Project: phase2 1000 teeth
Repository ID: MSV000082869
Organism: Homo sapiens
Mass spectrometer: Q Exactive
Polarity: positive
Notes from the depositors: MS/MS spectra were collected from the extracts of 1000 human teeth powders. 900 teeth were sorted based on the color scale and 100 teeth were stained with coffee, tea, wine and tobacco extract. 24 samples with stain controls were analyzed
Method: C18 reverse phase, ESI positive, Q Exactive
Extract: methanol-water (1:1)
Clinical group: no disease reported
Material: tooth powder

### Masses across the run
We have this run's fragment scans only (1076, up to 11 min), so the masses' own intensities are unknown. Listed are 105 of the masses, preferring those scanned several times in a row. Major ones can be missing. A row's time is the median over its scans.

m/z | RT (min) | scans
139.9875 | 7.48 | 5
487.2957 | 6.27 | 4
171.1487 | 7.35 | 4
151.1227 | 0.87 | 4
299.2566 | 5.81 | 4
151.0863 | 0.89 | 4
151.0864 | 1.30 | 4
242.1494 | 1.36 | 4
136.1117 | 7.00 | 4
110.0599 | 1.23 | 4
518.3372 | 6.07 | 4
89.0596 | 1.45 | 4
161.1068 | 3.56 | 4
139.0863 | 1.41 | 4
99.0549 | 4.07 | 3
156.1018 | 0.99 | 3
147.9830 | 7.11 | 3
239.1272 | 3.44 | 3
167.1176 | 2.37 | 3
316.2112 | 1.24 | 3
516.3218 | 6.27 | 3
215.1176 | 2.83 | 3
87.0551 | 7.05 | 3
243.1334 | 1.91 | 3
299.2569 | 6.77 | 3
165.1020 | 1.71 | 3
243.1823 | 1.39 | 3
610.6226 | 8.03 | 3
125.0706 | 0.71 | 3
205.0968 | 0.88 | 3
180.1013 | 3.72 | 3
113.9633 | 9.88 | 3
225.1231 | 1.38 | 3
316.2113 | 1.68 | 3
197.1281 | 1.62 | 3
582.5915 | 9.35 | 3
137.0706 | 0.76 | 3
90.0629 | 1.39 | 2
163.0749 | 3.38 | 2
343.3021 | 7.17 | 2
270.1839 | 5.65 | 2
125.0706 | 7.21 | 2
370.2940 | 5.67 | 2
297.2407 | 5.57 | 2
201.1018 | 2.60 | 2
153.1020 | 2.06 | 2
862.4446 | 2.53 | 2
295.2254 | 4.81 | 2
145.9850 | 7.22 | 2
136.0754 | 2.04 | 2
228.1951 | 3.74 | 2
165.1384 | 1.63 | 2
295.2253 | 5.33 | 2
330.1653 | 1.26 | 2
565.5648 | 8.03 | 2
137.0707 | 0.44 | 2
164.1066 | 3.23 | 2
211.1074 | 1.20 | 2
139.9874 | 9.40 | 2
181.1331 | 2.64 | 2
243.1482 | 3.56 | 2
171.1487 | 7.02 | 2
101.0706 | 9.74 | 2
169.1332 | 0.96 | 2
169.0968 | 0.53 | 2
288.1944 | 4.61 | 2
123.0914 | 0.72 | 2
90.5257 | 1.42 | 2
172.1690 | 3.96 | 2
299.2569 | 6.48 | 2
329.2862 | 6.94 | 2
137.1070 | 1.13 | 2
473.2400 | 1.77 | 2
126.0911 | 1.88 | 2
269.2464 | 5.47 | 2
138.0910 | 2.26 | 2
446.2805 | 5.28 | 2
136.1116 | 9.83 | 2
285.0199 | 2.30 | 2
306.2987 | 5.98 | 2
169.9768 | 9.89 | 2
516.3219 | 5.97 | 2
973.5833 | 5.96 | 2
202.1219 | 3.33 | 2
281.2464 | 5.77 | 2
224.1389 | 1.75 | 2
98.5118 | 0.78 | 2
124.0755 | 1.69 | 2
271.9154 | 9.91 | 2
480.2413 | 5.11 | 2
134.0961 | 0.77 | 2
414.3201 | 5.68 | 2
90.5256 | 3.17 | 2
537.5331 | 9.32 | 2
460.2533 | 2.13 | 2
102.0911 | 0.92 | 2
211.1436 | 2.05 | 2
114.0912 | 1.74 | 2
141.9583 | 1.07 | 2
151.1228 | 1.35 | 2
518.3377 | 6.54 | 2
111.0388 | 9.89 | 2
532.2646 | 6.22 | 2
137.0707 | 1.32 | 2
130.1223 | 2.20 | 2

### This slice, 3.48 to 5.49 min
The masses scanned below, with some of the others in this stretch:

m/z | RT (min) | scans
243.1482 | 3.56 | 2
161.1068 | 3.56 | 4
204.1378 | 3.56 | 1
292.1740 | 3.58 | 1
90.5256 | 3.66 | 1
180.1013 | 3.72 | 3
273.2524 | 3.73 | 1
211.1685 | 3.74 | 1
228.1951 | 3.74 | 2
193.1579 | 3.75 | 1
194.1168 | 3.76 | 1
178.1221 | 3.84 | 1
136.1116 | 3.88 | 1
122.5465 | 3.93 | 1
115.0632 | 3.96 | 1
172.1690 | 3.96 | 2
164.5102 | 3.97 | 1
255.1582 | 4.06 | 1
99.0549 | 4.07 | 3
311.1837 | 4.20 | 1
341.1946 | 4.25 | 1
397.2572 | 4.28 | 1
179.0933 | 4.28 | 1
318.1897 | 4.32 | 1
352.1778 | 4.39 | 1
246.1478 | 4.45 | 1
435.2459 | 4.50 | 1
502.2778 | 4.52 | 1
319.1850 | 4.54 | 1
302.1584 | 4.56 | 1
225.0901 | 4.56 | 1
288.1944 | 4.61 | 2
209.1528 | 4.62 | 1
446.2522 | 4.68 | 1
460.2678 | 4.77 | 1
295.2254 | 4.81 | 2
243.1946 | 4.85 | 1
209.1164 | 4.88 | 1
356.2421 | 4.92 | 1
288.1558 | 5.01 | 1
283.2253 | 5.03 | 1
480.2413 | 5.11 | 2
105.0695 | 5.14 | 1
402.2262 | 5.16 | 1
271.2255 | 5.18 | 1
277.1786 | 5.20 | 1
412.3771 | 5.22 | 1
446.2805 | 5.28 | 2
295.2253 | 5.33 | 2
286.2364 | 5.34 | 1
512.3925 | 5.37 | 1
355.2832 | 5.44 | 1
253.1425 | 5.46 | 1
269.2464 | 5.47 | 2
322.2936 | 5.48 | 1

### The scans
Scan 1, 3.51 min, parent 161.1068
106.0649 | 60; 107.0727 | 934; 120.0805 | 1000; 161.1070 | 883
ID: Ion formula C10H13N2+; adduct and structure open. Estimated probability 1.00. Likely class: Organonitrogen compounds.
Peaks:
  106.0649: C7H8N+ loss of C3H5N
  107.0727: C7H9N+•
  120.0805: C8H10N+ loss of C2H3N
  161.1070: C10H13N2+ (precursor)

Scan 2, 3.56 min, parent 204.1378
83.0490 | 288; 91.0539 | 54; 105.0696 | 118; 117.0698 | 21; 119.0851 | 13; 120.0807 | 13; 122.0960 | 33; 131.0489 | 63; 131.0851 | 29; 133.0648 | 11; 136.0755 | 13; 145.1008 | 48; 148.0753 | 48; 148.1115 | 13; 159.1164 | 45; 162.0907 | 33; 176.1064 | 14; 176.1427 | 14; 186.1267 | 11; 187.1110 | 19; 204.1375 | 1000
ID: Likely formula C13H17NO ([M+H]+, ion C13H18NO+). Estimated probability 0.75.
Peaks:
  83.0490: C5H7O+ loss of C8H11N
  91.0539: C7H7+ loss of C6H11NO
  105.0696: C8H9+ loss of C5H9NO
  117.0698: C9H9+ loss of C4H9NO
  119.0851: C9H11+ loss of C4H7NO
  120.0807: C8H10N+ loss of C5H8O
  122.0960: C8H12N+ loss of C5H6O
  131.0489: C9H7O+ loss of C4H11N
  131.0851: C10H11+ loss of C3H7NO
  136.0755: C8H10NO+ loss of C5H8
  145.1008: C11H13+ loss of C2H5NO
  148.0753: C9H10NO+ loss of C4H8
  148.1115: C10H14N+ loss of C3H4O
  159.1164: C12H15+ loss of CH3NO
  162.0907: C10H12NO+ loss of C3H6
  176.1064: C11H14NO+ loss of C2H4
  176.1427: C12H18N+ loss of CO
  187.1110: C13H15O+ loss of NH3
  204.1375: C13H18NO+ (precursor)

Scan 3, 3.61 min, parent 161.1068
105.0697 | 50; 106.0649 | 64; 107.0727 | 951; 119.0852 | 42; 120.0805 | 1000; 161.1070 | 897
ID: Ion formula C10H13N2+; adduct and structure open. Estimated probability 1.00.
Peaks:
  105.0697: C8H9+ loss of C2H4N2
  106.0649: C7H8N+ loss of C3H5N
  107.0727: C7H9N+•
  119.0852: C9H11+ loss of CH2N2
  120.0805: C8H10N+ loss of C2H3N
  161.1070: C10H13N2+ (precursor)

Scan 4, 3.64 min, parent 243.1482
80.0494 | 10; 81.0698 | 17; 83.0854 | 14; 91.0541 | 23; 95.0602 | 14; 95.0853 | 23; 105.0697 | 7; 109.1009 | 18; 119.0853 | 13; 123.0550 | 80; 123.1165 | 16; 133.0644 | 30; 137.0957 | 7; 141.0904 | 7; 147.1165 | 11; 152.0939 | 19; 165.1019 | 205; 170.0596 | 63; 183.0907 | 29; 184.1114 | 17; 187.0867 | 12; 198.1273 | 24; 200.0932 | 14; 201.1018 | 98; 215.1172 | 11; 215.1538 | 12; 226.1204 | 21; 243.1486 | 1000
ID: Likely formula C15H18N2O ([M+H]+, ion C15H19N2O+). Estimated probability 0.82.
Peaks:
  80.0494: C5H6N+ loss of C10H13NO
  81.0698: C6H9+ loss of C9H10N2O
  83.0854: C6H11+ loss of C9H8N2O
  91.0541: C7H7+ loss of C8H12N2O
  95.0602: C5H7N2+ loss of C10H12O
  95.0853: C7H11+ loss of C8H8N2O
  109.1009: C8H13+ loss of C7H6N2O
  119.0853: C9H11+ loss of C6H8N2O
  123.0550: C6H7N2O+ loss of C9H12
  123.1165: C9H15+ loss of C6H4N2O
  133.0644: C9H9O+ loss of C6H10N2
  147.1165: C11H15+ loss of C4H4N2O
  165.1019: C9H13N2O+ loss of C6H6
  170.0596: C11H8NO+ loss of C4H11N
  183.0907: C12H11N2+ loss of C3H8O
  184.1114: C13H14N+ loss of C2H5NO
  187.0867: C11H11N2O+ loss of C4H8
  198.1273: C14H16N+ loss of CH3NO
  201.1018: C12H13N2O+ loss of C3H6
  215.1172: C13H15N2O+ loss of C2H4
  215.1538: C14H19N2+ loss of CO
  243.1486: C15H19N2O+ (precursor)

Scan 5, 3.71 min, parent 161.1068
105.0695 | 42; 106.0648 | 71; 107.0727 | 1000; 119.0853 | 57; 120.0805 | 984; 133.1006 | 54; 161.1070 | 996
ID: Ion formula C10H13N2+; adduct and structure open. Estimated probability 1.00. Likely class: Organonitrogen compounds.
Peaks:
  105.0695: C8H9+ loss of C2H4N2
  106.0648: C7H8N+ loss of C3H5N
  107.0727: C7H9N+•
  119.0853: C9H11+ loss of CH2N2
  120.0805: C8H10N+ loss of C2H3N
  161.1070: C10H13N2+ (precursor)

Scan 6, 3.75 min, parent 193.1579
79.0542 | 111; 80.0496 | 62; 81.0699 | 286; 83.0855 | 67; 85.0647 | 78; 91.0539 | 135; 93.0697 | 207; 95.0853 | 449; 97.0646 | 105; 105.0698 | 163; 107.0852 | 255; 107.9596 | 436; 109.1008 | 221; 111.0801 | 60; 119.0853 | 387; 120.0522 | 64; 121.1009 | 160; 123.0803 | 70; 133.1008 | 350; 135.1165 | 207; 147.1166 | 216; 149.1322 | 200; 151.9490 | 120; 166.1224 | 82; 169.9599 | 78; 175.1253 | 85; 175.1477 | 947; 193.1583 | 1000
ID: Ion formula C13H21O+; adduct and structure open. May be an in-source fragment. Estimated probability 1.00.
Peaks:
  79.0542: C6H7+ loss of C7H14O
  81.0699: C6H9+ loss of C7H12O
  83.0855: C6H11+ loss of C7H10O
  85.0647: C5H9O+ loss of C8H12
  91.0539: C7H7+ loss of C6H14O
  93.0697: C7H9+ loss of C6H12O
  95.0853: C7H11+ loss of C6H10O
  97.0646: C6H9O+ loss of C7H12
  105.0698: C8H9+ loss of C5H12O
  107.0852: C8H11+ loss of C5H10O
  109.1008: C8H13+ loss of C5H8O
  111.0801: C7H11O+ loss of C6H10
  119.0853: C9H11+ loss of C4H10O
  121.1009: C9H13+ loss of C4H8O
  123.0803: C8H11O+ loss of C5H10
  133.1008: C10H13+ loss of C3H8O
  135.1165: C10H15+ loss of C3H6O
  147.1166: C11H15+ loss of C2H6O
  149.1322: C11H17+ loss of C2H4O
  175.1477: C13H19+ loss of H2O
  193.1583: C13H21O+ (precursor)

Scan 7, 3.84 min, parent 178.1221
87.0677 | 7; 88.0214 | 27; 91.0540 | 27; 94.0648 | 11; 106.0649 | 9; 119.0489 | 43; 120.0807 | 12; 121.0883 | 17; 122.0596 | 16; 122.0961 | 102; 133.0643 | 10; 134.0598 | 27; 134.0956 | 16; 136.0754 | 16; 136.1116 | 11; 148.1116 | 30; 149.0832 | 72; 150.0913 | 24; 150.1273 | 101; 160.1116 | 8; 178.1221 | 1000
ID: C11H15NO, [M+H]+: 4-(Diethylamino)benzaldehyde or an isomer (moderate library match). CCN(CC)c1ccc(C=O)cc1. Belongs to Benzenoids / Benzene and substituted derivatives.
Peaks:
  94.0648: C6H8N+ loss of C5H8O
  106.0649: C7H8N+ loss of C4H8O
  121.0883: C8H11N+•
  122.0961: C8H12N+ loss of C3H4O
  134.0598: C8H8NO+ loss of C3H8
  134.0956: C9H12N+ loss of C2H4O
  148.1116: C10H14N+ loss of CH2O
  149.0832: C9H11NO+•
  150.0913: C9H12NO+ loss of C2H4
  150.1273: C10H16N+ loss of CO
  178.1221: C11H16NO+ (precursor)

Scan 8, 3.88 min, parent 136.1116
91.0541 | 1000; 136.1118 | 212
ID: Ion formula C9H14N+; adduct and structure open. Estimated probability 1.00. Likely class: Benzene and substituted derivatives.
Peaks:
  91.0541: C7H7+ loss of C2H7N
  136.1118: C9H14N+ (precursor)

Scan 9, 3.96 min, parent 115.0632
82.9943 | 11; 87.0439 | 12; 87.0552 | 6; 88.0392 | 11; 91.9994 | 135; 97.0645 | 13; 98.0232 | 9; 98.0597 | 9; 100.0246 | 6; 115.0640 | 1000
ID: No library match. Formula: undetermined. Low-mass fragments fit 88.0392 C3H6NO2+, 87.0439 C4H7O2+.

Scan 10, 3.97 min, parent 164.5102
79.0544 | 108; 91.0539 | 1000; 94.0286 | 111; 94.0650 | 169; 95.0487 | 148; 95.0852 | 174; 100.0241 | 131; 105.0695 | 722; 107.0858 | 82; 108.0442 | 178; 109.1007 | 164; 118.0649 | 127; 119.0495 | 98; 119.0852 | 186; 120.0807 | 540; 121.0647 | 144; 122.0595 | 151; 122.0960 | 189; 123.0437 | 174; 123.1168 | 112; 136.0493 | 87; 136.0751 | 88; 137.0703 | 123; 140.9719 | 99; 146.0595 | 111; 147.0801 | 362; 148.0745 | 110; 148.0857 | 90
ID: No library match. Formula: undetermined.

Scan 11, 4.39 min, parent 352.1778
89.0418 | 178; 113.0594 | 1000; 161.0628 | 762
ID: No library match. Formula candidates: C15H30NO6S+ 0.72. The first would be C15H29NO6S as [M+H]+. If C15H30NO6S+: assigned ions: 161.0628 C7H13O2S+, 113.0594 C6H9O2+, 89.0418 C4H9S+.

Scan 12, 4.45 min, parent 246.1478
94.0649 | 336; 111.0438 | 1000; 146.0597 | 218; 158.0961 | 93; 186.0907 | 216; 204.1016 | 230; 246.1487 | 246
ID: Likely formula C15H19NO2 ([M+H]+, ion C15H20NO2+). Estimated probability 0.82.
Peaks:
  94.0649: C6H8N+ loss of C9H12O2
  111.0438: C6H7O2+ loss of C9H13N
  146.0597: C9H8NO+ loss of C6H12O
  158.0961: C11H12N+ loss of C4H8O2
  186.0907: C12H12NO+ loss of C3H8O
  204.1016: C12H14NO2+ loss of C3H6
  246.1487: C15H20NO2+ (precursor)

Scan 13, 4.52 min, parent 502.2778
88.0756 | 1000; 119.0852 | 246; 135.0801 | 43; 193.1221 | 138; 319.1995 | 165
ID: Ion formula C28H40NO7+; adduct and structure open. Estimated probability 0.95. Likely class: Benzene and substituted derivatives. A better scan would help confirm this.
Peaks:
  119.0852: C9H11+
  135.0801: C9H11O+
  193.1221: C12H17O2+

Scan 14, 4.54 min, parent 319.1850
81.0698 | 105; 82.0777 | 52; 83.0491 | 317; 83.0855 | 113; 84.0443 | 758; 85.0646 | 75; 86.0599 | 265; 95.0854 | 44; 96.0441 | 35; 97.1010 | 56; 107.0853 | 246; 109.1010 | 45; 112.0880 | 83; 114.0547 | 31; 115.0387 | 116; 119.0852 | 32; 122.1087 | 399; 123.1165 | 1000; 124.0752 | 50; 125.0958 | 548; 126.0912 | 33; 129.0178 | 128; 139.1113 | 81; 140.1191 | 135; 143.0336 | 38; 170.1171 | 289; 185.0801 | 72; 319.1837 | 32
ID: Level 4: C14H26N2O6 | [M+H]+.
Peaks:
  81.0698: C6H9+
  83.0491: C5H7O+
  83.0855: C6H11+
  84.0443: C4H6NO+
  85.0646: C5H9O+
  86.0599: C4H8NO+
  95.0854: C7H11+
  97.1010: C7H13+
  107.0853: C8H11+
  109.1010: C8H13+
  115.0387: C5H7O3+
  123.1165: C9H15+ loss of C5H12N2O6
  124.0752: C7H10NO+ loss of C7H17NO5
  125.0958: C8H13O+ loss of C6H14N2O5
  129.0178: C5H5O4+ loss of C9H22N2O2
  139.1113: C9H15O+ loss of C5H12N2O5
  170.1171: C9H16NO2+ loss of C5H11NO4
  185.0801: C9H13O4+ loss of C5H14N2O2
  319.1837: C14H27N2O6+ (precursor)

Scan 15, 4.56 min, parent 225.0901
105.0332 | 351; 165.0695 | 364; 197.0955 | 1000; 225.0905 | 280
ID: Ion formula C15H13O2+; adduct and structure open. Estimated probability 1.00.
Peaks:
  105.0332: C7H5O+ loss of C8H8O
  165.0695: C13H9+ loss of C2H4O2
  197.0955: C14H13O+ loss of CO
  225.0905: C15H13O2+ (precursor)

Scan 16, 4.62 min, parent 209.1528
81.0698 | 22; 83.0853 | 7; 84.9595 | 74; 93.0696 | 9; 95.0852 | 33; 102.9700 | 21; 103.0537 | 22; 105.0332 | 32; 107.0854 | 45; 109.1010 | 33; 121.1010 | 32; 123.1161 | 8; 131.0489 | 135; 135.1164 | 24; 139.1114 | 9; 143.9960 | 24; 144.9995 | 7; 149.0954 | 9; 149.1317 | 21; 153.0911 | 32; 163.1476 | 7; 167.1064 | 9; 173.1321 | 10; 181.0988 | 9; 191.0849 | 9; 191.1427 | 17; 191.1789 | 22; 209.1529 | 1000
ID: Likely formula C13H20O2 ([M+H]+, ion C13H21O2+). Estimated probability 0.79.
Peaks:
  81.0698: C6H9+ loss of C7H12O2
  83.0853: C6H11+ loss of C7H10O2
  93.0696: C7H9+ loss of C6H12O2
  95.0852: C7H11+ loss of C6H10O2
  103.0537: C8H7+
  105.0332: C7H5O+
  107.0854: C8H11+ loss of C5H10O2
  109.1010: C8H13+ loss of C5H8O2
  121.1010: C9H13+ loss of C4H8O2
  123.1161: C9H15+ loss of C4H6O2
  135.1164: C10H15+ loss of C3H6O2
  139.1114: C9H15O+ loss of C4H6O
  149.0954: C10H13O+ loss of C3H8O
  149.1317: C11H17+ loss of C2H4O2
  153.0911: C9H13O2+ loss of C4H8
  163.1476: C12H19+ loss of CH2O2
  167.1064: C10H15O2+ loss of C3H6
  173.1321: C13H17+ loss of 2 H2O
  191.1427: C13H19O+ loss of H2O
  209.1529: C13H21O2+ (precursor)

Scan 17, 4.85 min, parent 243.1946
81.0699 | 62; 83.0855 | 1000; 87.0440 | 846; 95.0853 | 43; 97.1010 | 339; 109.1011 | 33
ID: Ion formula C14H27O3+; adduct and structure open. Estimated probability 1.00.
Peaks:
  81.0699: C6H9+ loss of C8H18O3
  83.0855: C6H11+ loss of C8H16O3
  87.0440: C4H7O2+ loss of C10H20O
  95.0853: C7H11+ loss of C7H16O3
  97.1010: C7H13+ loss of C7H14O3

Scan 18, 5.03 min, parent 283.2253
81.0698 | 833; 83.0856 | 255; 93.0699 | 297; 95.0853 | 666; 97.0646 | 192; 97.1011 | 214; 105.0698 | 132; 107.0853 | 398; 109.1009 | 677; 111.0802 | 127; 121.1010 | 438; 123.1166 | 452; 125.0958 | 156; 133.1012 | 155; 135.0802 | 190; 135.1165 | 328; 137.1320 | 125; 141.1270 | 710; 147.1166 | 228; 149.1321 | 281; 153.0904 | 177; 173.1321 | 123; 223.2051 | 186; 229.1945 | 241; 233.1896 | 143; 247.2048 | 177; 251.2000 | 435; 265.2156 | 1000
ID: Ion formula C17H31O3+; adduct and structure open. Estimated probability 0.96.
Peaks:
  81.0698: C6H9+
  83.0856: C6H11+
  93.0699: C7H9+ loss of C10H22O3
  95.0853: C7H11+ loss of C10H20O3
  97.0646: C6H9O+ loss of C11H22O2
  97.1011: C7H13+ loss of C10H18O3
  105.0698: C8H9+
  107.0853: C8H11+ loss of C9H20O3
  109.1009: C8H13+ loss of C9H18O3
  111.0802: C7H11O+ loss of C10H20O2
  121.1010: C9H13+ loss of C8H18O3
  123.1166: C9H15+ loss of C8H16O3
  125.0958: C8H13O+ loss of C9H18O2
  133.1012: C10H13+
  135.0802: C9H11O+
  135.1165: C10H15+ loss of C7H16O3
  137.1320: C10H17+ loss of C7H14O3
  141.1270: C9H17O+ loss of C8H14O2
  147.1166: C11H15+
  149.1321: C11H17+ loss of C6H14O3
  153.0904: C9H13O2+ loss of C8H18O
  223.2051: C15H27O+ loss of C2H4O2
  229.1945: C17H25+ loss of 3 H2O
  233.1896: C16H25O+
  247.2048: C17H27O+ loss of 2 H2O
  251.2000: C16H27O2+ loss of CH4O
  265.2156: C17H29O2+ loss of H2O

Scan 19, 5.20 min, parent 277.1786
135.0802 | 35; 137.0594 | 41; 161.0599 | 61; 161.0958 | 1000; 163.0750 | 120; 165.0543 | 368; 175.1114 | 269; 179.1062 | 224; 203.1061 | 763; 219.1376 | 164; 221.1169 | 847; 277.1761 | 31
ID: Ion formula C17H25O3+; adduct and structure open. Estimated probability 1.00.
Peaks:
  137.0594: C8H9O2+ loss of C9H16O
  161.0599: C10H9O2+ loss of C7H16O
  161.0958: C11H13O+ loss of C6H12O2
  163.0750: C10H11O2+ loss of C7H14O
  165.0543: C9H9O3+ loss of C8H16
  175.1114: C12H15O+ loss of C5H10O2
  179.1062: C11H15O2+ loss of C6H10O
  203.1061: C13H15O2+ loss of C4H10O
  219.1376: C14H19O2+ loss of C3H6O
  221.1169: C13H17O3+ loss of C4H8
  277.1761: C17H25O3+ (precursor)

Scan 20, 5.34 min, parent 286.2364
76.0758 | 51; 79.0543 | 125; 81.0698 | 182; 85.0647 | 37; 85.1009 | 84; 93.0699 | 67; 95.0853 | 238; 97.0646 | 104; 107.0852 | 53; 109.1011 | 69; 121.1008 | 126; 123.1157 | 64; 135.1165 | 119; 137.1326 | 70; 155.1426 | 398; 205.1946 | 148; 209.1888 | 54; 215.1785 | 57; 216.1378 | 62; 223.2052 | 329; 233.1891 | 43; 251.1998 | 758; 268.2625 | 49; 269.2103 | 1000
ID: Ion formula C16H32NO3+; adduct and structure open. Estimated probability 1.00.
Peaks:
  79.0543: C6H7+
  81.0698: C6H9+
  85.1009: C6H13+
  93.0699: C7H9+
  95.0853: C7H11+ loss of C9H21NO3
  97.0646: C6H9O+ loss of C10H23NO2
  107.0852: C8H11+
  109.1011: C8H13+ loss of C8H19NO3
  121.1008: C9H13+
  123.1157: C9H15+ loss of C7H17NO3
  135.1165: C10H15+
  137.1326: C10H17+ loss of C6H15NO3
  155.1426: C10H19O+ loss of C6H13NO2
  205.1946: C15H25+
  209.1888: C14H25O+ loss of C2H7NO2
  215.1785: C16H23+
  223.2052: C15H27O+ loss of CH5NO2
  233.1891: C16H25O+ loss of 2 H2O + NH3
  251.1998: C16H27O2+ loss of H2O + NH3
  269.2103: C16H29O3+ loss of NH3

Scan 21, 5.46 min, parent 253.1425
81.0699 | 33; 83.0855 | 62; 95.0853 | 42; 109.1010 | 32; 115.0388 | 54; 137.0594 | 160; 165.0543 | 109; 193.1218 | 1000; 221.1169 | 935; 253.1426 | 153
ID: Likely formula C14H20O4 ([M+H]+, ion C14H21O4+). Estimated probability 0.98.
Peaks:
  83.0855: C6H11+ loss of C8H10O4
  95.0853: C7H11+ loss of C7H10O4
  115.0388: C5H7O3+ loss of C9H14O
  137.0594: C8H9O2+ loss of C6H12O2
  165.0543: C9H9O3+ loss of C5H12O
  193.1218: C12H17O2+ loss of C2H4O2
  221.1169: C13H17O3+ loss of CH4O
  253.1426: C14H21O4+ (precursor)
Ranked candidates for C14H20O4 [M+H]+:
  0.09 COC(=O)CCC(=O)C1=C(C)C(=O)CCC1(C)C (in silico)
  0.07 COC(=O)C1(C)CC2C(=O)CC1(C)C(=O)C2(C)C
  0.84 none of these

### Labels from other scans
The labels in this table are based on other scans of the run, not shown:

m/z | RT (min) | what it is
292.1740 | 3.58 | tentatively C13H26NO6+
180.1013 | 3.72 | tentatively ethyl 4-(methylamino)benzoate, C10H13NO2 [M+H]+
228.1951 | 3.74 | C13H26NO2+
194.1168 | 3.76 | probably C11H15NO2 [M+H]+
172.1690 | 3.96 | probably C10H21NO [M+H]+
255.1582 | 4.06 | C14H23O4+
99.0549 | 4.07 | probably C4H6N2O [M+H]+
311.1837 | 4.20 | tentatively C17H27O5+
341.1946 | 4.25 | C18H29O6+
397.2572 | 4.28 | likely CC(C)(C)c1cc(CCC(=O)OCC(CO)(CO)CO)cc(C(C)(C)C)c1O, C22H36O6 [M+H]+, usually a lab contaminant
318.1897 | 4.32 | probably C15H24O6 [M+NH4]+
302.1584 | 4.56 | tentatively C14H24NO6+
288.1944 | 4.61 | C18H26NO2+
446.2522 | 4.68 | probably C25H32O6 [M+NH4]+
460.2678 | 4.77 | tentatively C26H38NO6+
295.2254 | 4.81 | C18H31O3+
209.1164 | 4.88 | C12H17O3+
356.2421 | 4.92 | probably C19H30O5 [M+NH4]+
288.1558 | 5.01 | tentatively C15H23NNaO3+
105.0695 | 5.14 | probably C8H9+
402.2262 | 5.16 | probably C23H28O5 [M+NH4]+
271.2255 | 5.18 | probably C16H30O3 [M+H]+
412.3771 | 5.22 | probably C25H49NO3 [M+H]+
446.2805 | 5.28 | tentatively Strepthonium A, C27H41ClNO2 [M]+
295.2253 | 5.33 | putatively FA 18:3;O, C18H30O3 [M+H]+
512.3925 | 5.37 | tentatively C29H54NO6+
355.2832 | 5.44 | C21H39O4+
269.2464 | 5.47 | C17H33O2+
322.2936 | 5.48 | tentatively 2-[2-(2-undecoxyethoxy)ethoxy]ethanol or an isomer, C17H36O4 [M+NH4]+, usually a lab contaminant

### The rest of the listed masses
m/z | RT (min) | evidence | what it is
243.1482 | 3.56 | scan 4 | probably C15H18N2O [M+H]+
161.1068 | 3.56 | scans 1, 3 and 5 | C10H13N2+
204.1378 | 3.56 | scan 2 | probably C13H17NO [M+H]+
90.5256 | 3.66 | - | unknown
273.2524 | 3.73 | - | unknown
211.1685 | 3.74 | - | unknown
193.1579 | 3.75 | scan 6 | C13H21O+
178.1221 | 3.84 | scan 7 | tentatively 4-(Diethylamino)benzaldehyde or an isomer, C11H15NO [M+H]+
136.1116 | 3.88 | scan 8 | C9H14N+
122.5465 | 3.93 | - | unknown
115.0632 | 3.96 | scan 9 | unknown
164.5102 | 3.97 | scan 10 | unknown
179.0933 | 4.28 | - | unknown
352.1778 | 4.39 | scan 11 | unknown
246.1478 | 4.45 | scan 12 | probably C15H19NO2 [M+H]+
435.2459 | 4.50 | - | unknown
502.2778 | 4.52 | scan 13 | probably C28H40NO7+
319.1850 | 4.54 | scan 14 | probably C14H26N2O6 [M+H]+
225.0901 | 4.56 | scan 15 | C15H13O2+
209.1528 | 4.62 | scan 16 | probably C13H20O2 [M+H]+
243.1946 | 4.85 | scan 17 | C14H27O3+
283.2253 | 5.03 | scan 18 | C17H31O3+
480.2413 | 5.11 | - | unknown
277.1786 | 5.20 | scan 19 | C17H25O3+
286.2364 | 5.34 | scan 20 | C16H32NO3+
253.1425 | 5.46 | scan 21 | probably C14H20O4 [M+H]+